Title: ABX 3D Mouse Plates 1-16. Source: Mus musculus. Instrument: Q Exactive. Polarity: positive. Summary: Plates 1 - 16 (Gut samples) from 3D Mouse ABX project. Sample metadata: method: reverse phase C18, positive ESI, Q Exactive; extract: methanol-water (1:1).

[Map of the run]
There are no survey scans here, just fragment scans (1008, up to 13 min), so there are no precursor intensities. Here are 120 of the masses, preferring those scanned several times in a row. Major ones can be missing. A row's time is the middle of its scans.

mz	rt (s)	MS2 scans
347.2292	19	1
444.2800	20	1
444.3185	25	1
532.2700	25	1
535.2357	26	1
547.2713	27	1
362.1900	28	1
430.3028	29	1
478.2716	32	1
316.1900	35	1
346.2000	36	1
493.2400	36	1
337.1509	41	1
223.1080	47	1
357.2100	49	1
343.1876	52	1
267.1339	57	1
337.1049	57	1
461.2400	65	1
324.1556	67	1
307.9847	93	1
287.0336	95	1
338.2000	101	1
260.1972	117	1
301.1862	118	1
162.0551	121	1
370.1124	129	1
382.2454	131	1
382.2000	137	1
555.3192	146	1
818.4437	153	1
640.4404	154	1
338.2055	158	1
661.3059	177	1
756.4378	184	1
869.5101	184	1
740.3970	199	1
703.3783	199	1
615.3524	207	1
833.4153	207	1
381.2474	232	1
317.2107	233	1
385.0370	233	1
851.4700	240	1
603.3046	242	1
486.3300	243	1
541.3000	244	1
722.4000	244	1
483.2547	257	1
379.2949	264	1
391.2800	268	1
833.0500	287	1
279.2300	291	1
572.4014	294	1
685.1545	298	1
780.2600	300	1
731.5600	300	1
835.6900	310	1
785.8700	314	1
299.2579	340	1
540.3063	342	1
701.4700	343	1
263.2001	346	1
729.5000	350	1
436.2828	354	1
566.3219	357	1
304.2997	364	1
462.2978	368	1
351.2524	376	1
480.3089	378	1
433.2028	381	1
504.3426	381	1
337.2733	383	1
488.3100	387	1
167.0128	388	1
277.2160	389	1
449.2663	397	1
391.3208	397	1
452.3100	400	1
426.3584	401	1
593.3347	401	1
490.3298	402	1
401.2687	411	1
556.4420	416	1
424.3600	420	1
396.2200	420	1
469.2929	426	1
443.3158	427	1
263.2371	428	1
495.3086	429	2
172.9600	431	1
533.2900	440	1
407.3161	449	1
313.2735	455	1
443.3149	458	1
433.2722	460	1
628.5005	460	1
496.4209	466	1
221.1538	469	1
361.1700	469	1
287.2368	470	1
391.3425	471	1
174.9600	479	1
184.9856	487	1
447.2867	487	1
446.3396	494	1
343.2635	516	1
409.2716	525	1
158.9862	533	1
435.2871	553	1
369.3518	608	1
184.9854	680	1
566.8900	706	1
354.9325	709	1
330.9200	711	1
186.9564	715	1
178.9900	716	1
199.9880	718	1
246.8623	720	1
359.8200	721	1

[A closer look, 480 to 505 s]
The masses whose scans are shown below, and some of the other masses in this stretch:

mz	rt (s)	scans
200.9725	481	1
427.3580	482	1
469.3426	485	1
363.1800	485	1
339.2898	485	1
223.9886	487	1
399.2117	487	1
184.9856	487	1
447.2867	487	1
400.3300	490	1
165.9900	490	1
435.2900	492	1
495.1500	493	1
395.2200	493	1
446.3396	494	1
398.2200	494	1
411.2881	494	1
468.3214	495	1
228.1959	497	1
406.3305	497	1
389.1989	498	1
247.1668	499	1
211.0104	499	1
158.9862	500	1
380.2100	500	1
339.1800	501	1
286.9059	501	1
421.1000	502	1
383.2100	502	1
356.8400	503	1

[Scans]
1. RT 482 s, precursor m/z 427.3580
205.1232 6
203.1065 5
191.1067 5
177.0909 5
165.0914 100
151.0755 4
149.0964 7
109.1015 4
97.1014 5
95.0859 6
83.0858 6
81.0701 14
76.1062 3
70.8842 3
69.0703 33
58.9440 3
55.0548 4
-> Likely formula C29H46O2 ([M+H]+, ion C29H47O2+).
Structure candidates for C29H46O2 [M+H]+, most likely first: CC(C)=CCCC(C)=CCCC(C)CCCC1(C)CCc2c(C)c(O)c(C)c(C)c2O1 49%; none of these 51%
Peak formulas, by exact mass: 55.0548 = C4H7+; 69.0703 = C5H9+; 81.0701 = C6H9+; 83.0858 = C6H11+; 95.0859 = C7H11+; 97.1014 = C7H13+; 109.1015 = C8H13+; 149.0964 = C10H13O+; 165.0914 = C10H13O2+; 177.0909 = C11H13O2+; 191.1067 = C12H15O2+; 203.1065 = C13H15O2+; 205.1232 = C13H17O2+

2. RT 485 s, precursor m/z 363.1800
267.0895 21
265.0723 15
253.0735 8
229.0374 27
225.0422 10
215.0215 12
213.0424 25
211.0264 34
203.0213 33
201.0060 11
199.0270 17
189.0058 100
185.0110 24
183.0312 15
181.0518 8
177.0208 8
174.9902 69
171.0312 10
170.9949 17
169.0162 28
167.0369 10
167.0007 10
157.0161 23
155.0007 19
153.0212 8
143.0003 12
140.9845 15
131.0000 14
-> Reads as metal adduct ion.

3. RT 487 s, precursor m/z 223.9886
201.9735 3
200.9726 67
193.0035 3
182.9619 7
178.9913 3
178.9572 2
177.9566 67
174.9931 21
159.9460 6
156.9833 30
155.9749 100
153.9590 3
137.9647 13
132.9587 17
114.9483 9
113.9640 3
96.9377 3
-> Reads as inorganic or metal-containing ion.

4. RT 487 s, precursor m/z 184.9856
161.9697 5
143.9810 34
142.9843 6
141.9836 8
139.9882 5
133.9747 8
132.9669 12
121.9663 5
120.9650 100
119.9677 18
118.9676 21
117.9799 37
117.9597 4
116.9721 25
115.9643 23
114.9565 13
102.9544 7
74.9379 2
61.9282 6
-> Reads as inorganic or metal-containing ion. A better scan would help confirm this.

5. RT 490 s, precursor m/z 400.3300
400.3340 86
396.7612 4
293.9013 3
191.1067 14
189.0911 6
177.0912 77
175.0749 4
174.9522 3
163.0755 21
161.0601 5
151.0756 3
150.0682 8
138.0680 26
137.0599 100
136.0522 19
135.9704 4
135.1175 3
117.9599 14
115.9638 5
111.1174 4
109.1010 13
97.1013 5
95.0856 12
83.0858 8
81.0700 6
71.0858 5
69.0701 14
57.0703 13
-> By mass alone: 109.1010 C8H13+, 97.1013 C7H13+, 95.0856 C7H11+, 83.0858 C6H11+, 81.0700 C6H9+, 69.0701 C5H9+, 57.0703 C4H9+.

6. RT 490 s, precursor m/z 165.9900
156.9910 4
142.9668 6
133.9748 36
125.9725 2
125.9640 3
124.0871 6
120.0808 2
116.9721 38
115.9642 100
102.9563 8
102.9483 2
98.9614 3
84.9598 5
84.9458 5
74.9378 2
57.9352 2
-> Reads as inorganic or metal-containing ion.

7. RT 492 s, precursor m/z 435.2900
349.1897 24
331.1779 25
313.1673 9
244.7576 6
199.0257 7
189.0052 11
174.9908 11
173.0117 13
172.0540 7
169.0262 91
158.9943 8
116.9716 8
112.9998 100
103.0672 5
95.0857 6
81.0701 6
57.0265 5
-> By mass alone: 95.0857 C7H11+, 81.0701 C6H9+.

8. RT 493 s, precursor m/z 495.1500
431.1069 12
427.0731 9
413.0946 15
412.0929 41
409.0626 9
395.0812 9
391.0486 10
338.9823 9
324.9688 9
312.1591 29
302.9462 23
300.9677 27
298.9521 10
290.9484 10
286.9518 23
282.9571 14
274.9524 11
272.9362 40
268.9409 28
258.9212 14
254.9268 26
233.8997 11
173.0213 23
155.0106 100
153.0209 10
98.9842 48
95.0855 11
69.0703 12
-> By mass alone: 95.0855 C7H11+, 69.0703 C5H9+.

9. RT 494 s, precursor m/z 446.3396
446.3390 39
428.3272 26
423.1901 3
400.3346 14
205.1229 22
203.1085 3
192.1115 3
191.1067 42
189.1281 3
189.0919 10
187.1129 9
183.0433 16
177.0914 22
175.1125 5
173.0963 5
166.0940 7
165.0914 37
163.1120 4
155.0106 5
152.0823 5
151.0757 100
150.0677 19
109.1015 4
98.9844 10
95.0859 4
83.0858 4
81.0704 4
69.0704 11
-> Losses from the precursor: CH2O2 to 400.3346. Tentative formulas, best first: C24H49NO4P+, score 0.58; C26H44N3O3+, score 0.26. Top candidate: [M+H]+ of C24H48NO4P. Under C24H49NO4P+: fragments: 187.1129 C13H15O+, 175.1125 C12H15O+, 173.0963 C12H13O+, 109.1015 C8H13+, 98.9844 H4O4P+, 81.0704 C6H9+, 69.0704 C5H9+.

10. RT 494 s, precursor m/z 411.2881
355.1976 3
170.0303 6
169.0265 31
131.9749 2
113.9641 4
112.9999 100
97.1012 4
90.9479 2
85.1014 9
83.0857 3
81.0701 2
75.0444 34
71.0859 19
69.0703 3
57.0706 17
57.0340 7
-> [M+H]+ of C20H43O6P; a weak lead is mlpa(O-16:0), CCCCCCCCCCCCCCCCOCC(O)COP(=O)(O)OC or something close to it.
Peak formulas, by exact mass: 57.0340 = C3H5O+; 57.0706 = C4H9+; 71.0859 = C5H11+; 75.0444 = C3H7O2+; 85.1014 = C6H13+; 112.9999 = CH6O4P+; 169.0265 = C4H10O5P+

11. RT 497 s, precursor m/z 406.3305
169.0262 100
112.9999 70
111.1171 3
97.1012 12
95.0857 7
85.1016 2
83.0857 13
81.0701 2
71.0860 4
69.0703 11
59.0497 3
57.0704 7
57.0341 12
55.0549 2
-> Best ion formula, uncertain: C23H45NNaO3+. A better scan would help confirm this.
Peak formulas, by exact mass: 57.0341 = C3H5O+; 57.0704 = C4H9+; 69.0703 = C5H9+; 83.0857 = C6H11+; 95.0857 = C7H11+; 97.1012 = C7H13+

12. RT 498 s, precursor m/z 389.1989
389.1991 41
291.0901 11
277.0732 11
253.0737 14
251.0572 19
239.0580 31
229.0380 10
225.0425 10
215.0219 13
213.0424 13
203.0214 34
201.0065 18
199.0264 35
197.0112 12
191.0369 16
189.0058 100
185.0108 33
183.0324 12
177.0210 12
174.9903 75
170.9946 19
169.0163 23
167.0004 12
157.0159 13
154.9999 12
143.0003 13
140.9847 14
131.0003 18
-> Reads as metal adduct ion.

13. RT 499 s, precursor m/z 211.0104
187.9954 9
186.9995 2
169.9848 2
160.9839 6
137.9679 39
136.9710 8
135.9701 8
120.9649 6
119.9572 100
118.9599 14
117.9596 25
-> Reads as inorganic or metal-containing ion.

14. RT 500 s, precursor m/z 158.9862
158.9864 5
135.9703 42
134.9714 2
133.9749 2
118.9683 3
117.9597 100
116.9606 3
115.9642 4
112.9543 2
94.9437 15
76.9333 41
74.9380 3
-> Reads as inorganic or metal-containing ion.

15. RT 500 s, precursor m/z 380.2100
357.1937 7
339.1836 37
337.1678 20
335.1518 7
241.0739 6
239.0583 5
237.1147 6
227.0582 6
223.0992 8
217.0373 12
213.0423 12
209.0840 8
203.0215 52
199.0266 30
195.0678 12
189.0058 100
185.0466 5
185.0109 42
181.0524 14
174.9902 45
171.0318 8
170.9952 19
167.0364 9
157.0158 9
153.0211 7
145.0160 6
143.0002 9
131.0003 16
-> Reads as metal adduct ion.

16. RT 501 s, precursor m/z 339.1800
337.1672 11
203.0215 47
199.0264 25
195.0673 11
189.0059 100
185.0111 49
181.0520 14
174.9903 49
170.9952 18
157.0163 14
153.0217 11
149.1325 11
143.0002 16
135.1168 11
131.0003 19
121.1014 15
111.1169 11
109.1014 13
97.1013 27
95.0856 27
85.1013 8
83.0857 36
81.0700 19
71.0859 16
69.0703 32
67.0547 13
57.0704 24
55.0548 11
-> Best ion formula, uncertain: C18H27O6+. The call may need more than this one scan. Much of the strong signal is not assigned to this ion.

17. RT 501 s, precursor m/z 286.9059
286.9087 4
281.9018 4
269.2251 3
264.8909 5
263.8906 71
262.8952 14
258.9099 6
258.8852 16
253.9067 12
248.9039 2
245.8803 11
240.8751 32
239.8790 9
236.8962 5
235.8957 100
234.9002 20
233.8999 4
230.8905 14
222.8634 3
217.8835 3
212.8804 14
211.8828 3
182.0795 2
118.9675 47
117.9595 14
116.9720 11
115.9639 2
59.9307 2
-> Reads as inorganic or metal-containing ion.

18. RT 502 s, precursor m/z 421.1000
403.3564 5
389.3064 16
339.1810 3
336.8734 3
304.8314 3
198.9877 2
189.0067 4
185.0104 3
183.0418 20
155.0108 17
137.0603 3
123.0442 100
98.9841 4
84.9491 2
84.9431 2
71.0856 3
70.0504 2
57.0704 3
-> By mass alone: 123.0442 C7H7O2+. Tentative formulas, best first: C20H18N2NaO7+, score 0.09.

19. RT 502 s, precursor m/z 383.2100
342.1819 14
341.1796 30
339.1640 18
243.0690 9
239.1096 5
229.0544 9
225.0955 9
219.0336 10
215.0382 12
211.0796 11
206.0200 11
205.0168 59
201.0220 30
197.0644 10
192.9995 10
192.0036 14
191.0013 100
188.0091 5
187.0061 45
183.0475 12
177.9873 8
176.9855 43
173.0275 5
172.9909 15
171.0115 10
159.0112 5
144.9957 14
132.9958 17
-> Tentative formulas, best first: C17H35O7S+, score 0.13.

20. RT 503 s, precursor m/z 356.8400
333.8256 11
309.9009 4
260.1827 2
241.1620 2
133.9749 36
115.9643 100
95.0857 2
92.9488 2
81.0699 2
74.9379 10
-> Reads as inorganic or metal-containing ion.

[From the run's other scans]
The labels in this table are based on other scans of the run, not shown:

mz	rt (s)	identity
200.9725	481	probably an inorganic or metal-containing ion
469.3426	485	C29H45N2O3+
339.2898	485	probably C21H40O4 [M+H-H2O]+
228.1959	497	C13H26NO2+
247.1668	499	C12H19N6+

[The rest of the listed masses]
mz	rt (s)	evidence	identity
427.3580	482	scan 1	probably C29H46O2 [M+H]+
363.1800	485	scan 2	probably a metal adduct ion
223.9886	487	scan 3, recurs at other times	probably an inorganic or metal-containing ion (perhaps background, or a peak's tail)
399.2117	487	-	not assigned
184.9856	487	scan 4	probably an inorganic or metal-containing ion
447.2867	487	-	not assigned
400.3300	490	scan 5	not assigned
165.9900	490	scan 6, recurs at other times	probably an inorganic or metal-containing ion (perhaps background, or a peak's tail)
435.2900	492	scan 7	not assigned
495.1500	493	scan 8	not assigned
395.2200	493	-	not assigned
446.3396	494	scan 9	not assigned
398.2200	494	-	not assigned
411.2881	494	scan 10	tentatively mlpa(O-16:0) or an isomer, C20H43O6P [M+H]+
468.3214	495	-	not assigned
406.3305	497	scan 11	tentatively C23H45NNaO3+
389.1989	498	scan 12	probably a metal adduct ion
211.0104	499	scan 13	probably an inorganic or metal-containing ion
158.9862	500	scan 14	probably an inorganic or metal-containing ion
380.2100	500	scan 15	probably a metal adduct ion
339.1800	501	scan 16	tentatively C18H27O6+ (the spectrum may be mixed)
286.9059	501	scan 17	probably an inorganic or metal-containing ion
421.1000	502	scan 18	not assigned
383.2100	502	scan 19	not assigned
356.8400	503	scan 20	probably an inorganic or metal-containing ion